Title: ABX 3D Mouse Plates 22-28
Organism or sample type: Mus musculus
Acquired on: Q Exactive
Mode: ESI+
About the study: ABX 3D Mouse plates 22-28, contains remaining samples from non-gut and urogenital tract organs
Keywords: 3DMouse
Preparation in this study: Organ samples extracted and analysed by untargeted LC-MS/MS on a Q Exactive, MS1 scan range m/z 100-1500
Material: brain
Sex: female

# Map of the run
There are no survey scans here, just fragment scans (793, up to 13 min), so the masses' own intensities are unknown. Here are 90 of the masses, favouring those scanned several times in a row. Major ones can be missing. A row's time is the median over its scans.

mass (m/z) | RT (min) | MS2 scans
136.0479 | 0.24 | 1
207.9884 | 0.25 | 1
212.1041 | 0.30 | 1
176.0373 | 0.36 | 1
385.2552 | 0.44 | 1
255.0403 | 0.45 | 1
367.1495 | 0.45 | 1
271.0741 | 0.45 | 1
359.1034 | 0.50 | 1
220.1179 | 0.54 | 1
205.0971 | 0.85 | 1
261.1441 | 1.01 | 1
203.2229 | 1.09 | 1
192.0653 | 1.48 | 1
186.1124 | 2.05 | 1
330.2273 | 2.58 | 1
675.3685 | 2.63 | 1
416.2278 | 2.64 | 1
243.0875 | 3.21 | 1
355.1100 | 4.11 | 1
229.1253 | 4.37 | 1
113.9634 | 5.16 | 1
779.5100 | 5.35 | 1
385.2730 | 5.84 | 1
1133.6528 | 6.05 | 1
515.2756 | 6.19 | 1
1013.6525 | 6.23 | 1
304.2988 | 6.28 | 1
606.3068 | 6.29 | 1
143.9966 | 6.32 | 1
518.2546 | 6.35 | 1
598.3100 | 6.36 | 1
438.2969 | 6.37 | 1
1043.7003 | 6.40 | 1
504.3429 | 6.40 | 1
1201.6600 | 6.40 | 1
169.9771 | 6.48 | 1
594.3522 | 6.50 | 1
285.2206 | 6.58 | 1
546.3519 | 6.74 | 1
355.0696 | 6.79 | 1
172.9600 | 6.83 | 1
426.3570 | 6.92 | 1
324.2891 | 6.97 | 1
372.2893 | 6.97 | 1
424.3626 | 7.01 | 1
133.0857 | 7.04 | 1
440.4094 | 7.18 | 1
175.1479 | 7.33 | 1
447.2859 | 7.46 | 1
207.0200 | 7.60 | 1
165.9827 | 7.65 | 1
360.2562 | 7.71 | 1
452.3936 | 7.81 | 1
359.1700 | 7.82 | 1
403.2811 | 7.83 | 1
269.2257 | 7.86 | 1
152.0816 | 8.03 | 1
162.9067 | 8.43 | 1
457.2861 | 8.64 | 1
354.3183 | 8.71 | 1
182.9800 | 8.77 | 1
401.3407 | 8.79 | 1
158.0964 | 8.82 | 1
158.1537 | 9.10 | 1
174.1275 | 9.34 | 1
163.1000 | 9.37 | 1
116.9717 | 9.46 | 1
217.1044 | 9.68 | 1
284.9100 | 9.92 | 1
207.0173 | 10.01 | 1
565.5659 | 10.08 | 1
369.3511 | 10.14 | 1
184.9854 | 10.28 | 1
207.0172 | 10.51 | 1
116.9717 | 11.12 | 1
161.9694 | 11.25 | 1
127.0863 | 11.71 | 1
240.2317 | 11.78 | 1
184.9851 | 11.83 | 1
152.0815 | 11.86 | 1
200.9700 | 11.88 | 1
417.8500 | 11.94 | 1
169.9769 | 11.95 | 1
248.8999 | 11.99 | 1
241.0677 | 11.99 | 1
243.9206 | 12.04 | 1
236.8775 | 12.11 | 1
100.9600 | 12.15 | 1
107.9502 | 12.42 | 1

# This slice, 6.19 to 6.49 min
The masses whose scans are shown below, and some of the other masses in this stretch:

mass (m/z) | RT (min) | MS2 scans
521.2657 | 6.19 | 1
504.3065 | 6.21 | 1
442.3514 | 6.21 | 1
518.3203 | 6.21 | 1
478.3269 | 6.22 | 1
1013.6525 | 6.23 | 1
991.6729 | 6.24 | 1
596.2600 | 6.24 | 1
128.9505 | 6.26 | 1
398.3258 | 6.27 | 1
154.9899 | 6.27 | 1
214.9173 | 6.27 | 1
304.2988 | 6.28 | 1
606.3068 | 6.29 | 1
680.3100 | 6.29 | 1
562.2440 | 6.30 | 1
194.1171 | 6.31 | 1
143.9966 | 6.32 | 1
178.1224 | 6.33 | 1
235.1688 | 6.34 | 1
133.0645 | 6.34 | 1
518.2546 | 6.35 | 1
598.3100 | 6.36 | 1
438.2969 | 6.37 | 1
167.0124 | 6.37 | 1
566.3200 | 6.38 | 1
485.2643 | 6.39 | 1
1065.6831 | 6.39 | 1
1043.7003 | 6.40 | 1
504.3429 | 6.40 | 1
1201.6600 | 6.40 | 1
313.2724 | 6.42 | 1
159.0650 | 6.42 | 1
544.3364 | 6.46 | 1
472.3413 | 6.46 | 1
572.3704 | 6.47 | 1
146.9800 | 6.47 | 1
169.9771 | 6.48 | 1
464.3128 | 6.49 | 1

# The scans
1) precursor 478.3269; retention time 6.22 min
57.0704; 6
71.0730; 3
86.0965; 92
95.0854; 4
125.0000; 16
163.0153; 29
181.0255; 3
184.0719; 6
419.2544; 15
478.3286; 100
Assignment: Likely the lipid LPC 16:0 (C24H50NO7P, [M+H-H2O]+). Confidence 0.81.
Peak assignments: 478.3286 precursor | 419.2544 C21H40O6P+ (C3H9N lost) | 163.0153 C5H8O4P+ | 125.0000 C2H6O4P+ | 95.0854 C7H11+ | 86.0965 C5H12N+ | 57.0704 C4H9+

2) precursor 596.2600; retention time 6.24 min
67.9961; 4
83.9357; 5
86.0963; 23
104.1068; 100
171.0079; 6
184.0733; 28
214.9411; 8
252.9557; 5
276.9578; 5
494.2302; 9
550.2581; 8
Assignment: Low-mass fragments fit 104.1068 C5H14NO+, 86.0963 C5H12N+. Possible markers: 104.1068 (choline). No formula scored well. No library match.

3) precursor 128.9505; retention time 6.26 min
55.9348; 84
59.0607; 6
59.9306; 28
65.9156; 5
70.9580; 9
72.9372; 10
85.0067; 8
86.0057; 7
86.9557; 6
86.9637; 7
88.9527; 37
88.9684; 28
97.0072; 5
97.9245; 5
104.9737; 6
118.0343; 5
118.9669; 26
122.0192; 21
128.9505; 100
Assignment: Likely inorganic or metal-containing ion. Confidence 0.80.

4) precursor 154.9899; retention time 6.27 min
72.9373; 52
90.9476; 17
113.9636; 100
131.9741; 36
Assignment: Likely inorganic or metal-containing ion. Confidence 0.80.

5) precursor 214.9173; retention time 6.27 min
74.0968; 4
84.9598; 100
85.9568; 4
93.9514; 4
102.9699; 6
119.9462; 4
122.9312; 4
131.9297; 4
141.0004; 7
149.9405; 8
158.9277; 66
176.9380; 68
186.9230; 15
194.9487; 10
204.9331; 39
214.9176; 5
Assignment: Likely inorganic or metal-containing ion. Confidence 0.80.

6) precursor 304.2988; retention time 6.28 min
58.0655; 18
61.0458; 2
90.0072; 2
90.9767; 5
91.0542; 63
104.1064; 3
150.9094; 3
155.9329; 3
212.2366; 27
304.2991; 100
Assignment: Likely Benzododecinium, CCCCCCCCCCCC[N+](C)(C)Cc1ccccc1 or a close isomer (C21H38N, [M]+). Confidence 0.75.
Peak assignments: 304.2991 precursor | 212.2366 C14H30N+ (C7H8 lost) | 91.0542 C7H7+ | 58.0655 C3H8N+

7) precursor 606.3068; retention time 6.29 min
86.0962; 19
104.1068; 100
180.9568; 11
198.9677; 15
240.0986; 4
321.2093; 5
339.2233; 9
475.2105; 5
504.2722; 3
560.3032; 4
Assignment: Low-mass fragments fit 104.1068 C5H14NO+, 86.0962 C5H12N+. Possible markers: 104.1068 (choline), 86.0962 (leucine or isoleucine immonium). No formula scored well. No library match.

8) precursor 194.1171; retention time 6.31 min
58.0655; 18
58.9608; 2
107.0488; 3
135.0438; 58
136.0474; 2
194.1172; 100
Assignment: [M]+ of C11H16NO2; best candidate, uncertain: (4-carboxyphenyl)methyl-trimethylazanium, C[N+](C)(C)Cc1ccc(C(=O)O)cc1. Confidence 0.58.
Possible structures for C11H16NO2 [M]+ (probability): (4-carboxyphenyl)methyl-trimethylazanium, C[N+](C)(C)Cc1ccc(C(=O)O)cc1: 58% | (3-carboxyphenyl)methyl-trimethylazanium, C[N+](C)(C)Cc1cccc(C(=O)O)c1: 6% | not listed: 36%
Peak assignments: 194.1172 precursor | 135.0438 C8H7O2+ (C3H9N lost) | 107.0488 C7H7O+ (C4H9NO lost) | 58.0655 C3H8N+

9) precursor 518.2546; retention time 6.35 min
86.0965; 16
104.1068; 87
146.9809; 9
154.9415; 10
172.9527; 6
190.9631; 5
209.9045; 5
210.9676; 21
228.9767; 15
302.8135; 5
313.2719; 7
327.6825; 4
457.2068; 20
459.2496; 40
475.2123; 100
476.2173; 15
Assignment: Low-mass fragments fit 104.1068 C5H14NO+, 86.0965 C5H12N+. Possible markers: 104.1068 (choline), 86.0965 (leucine or isoleucine immonium). No formula scored well. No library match.

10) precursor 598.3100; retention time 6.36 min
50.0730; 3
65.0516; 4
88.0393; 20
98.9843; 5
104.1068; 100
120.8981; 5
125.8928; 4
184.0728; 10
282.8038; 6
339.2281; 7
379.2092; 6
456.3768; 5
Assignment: Low-mass fragments fit 104.1068 C5H14NO+, 88.0393 C3H6NO2+. Possible markers: 104.1068 (choline). Candidate ion formulas, none certain: C28H50NNaO9P+, score 0.41. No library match.

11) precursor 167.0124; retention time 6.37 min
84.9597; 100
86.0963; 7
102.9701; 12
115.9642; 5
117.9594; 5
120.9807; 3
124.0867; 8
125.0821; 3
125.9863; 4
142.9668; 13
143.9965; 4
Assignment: Likely inorganic or metal-containing ion. Confidence 0.80.

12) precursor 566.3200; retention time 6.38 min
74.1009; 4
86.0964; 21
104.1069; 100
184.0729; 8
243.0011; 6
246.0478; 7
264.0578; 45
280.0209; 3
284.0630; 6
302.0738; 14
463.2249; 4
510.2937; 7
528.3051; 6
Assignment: Low-mass fragments fit 104.1069 C5H14NO+, 86.0964 C5H12N+. Possible markers: 104.1069 (choline). Candidate ion formulas, none certain: C25H49N3O9P+, score 0.08. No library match.

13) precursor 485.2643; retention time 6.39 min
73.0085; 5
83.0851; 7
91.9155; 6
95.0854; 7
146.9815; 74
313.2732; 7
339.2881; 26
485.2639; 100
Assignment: Low-mass fragments fit 95.0854 C7H11+, 83.0851 C6H11+. No formula scored well. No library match.

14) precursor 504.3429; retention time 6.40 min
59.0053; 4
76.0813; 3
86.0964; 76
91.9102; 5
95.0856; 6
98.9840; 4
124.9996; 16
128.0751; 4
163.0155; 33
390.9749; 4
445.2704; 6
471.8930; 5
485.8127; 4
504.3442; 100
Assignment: Composition C26H51NO6P+; not identified further. Confidence 0.98. Likely class: Glycerophospholipids.
Peak assignments: 504.3442 precursor | 445.2704 C23H42O6P+ (C3H9N lost) | 163.0155 C5H8O4P+ | 124.9996 C2H6O4P+ | 98.9840 H4O4P+ | 95.0856 C7H11+ | 86.0964 C5H12N+

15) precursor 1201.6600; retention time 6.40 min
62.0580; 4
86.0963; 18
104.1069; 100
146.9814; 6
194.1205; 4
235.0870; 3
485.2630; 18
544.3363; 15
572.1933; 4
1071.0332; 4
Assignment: A weak lead: PE 24:3;O, C29H52NO9P, [2M+Na]+. This ion alone may not settle the call. Confidence 0.68.
Peak assignments: 146.9814 C2H5NaO4P+ | 104.1069 C5H14NO+ | 86.0963 C5H12N+

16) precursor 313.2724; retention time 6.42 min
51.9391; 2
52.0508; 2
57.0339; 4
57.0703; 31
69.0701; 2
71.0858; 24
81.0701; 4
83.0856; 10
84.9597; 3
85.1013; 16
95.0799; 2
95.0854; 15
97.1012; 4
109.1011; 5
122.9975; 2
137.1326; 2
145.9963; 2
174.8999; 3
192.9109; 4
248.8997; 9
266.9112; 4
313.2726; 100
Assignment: Likely the lipid MG 16:0 (C19H38O4, [M+H-H2O]+). Confidence 0.80.
Peak assignments: 313.2726 precursor | 137.1326 C10H17+ | 109.1011 C8H13+ | 97.1012 C7H13+ | 95.0854 C7H11+ | 85.1013 C6H13+ | 83.0856 C6H11+ | 81.0701 C6H9+ | 71.0858 C5H11+ | 69.0701 C5H9+ | 57.0703 C4H9+ | 57.0339 C3H5O+

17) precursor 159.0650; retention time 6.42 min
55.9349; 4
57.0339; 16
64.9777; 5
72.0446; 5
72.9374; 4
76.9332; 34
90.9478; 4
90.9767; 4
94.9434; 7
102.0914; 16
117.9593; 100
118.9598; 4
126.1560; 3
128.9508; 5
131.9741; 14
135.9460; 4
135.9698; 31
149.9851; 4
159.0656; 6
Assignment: Ion formula probably C7H11O4+. A better scan would help confirm this. Some main peaks are unassigned, so the spectrum may be mixed.

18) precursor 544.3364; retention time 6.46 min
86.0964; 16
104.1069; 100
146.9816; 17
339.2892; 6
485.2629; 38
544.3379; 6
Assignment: LPC 18:1, C26H52NO7P, [M+Na]+ (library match). Class: lysophosphatidylcholine.
Peak assignments: 544.3379 precursor | 485.2629 C23H43NaO7P+ (C3H9N lost) | 339.2892 C21H39O3+ | 146.9816 C2H5NaO4P+ | 104.1069 C5H14NO+ | 86.0964 C5H12N+

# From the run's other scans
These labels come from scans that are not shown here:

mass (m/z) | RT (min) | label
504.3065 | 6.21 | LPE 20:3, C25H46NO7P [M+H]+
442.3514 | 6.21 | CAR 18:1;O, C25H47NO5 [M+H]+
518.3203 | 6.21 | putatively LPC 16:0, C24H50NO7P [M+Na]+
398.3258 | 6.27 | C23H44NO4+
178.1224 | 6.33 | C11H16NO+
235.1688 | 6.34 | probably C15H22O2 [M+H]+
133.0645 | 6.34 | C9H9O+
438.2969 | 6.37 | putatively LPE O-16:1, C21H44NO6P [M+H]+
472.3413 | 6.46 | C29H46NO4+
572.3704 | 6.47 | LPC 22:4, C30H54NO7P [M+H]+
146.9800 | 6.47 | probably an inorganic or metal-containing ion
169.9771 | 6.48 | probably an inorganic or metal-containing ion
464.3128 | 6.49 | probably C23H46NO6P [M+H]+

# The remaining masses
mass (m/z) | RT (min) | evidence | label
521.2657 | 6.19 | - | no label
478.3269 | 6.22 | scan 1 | likely LPC 16:0, C24H50NO7P [M+H-H2O]+
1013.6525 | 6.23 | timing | probably [2M+Na]+ of the molecule that gives 518.3203 (putatively LPC 16:0)
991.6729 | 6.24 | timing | probably [2M+H]+ of the molecule that gives 518.3203 (putatively LPC 16:0)
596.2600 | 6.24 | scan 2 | no label
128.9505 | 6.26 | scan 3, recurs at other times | probably an inorganic or metal-containing ion (perhaps background, or a peak's tail)
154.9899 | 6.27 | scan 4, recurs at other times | probably an inorganic or metal-containing ion (perhaps background, or a peak's tail)
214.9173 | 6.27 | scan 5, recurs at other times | probably an inorganic or metal-containing ion (perhaps background, or a peak's tail)
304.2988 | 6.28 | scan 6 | likely Benzododecinium or an isomer, C21H38N [M]+, usually a lab contaminant
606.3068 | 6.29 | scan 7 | no label
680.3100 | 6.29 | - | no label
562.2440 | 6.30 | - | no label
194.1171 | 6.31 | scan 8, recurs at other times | tentatively (4-carboxyphenyl)methyl-trimethylazanium, C11H16NO2 [M]+, usually a lab contaminant (perhaps background, or a peak's tail)
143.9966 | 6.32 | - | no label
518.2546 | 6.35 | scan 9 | no label
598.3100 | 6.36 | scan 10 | no label
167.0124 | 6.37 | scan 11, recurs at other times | probably an inorganic or metal-containing ion (perhaps background, or a peak's tail)
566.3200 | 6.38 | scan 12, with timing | probably [M+2Na-H]+ of the molecule that gives 544.3364 (putatively LPC 18:1)
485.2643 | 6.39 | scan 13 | no label
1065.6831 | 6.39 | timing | probably [2M+Na]+ of the molecule that gives 544.3364 (putatively LPC 18:1)
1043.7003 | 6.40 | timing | probably [2M+H]+ of the molecule that gives 544.3364 (putatively LPC 18:1)
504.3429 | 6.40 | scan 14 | C26H51NO6P+
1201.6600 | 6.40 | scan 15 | tentatively PE 24:3;O, C29H52NO9P [2M+Na]+
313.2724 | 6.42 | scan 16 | likely MG 16:0, C19H38O4 [M+H-H2O]+
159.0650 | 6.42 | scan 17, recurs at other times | tentatively C7H11O4+ (the spectrum may be mixed) (perhaps background, or a peak's tail)
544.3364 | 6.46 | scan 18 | putatively LPC 18:1, C26H52NO7P [M+Na]+

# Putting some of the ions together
- At 6.21 min, 3 masses probably come from one molecule, putatively LPC 16:0 (C24H50NO7P): 518.3203 [M+Na]+, 991.6729 [2M+H]+ and 1013.6525 [2M+Na]+.
- At 6.46 min, 4 masses probably come from one molecule, putatively LPC 18:1 (C26H52NO7P): 544.3364 [M+Na]+, 566.3200 [M+2Na-H]+, 1043.7003 [2M+H]+ and 1065.6831 [2M+Na]+.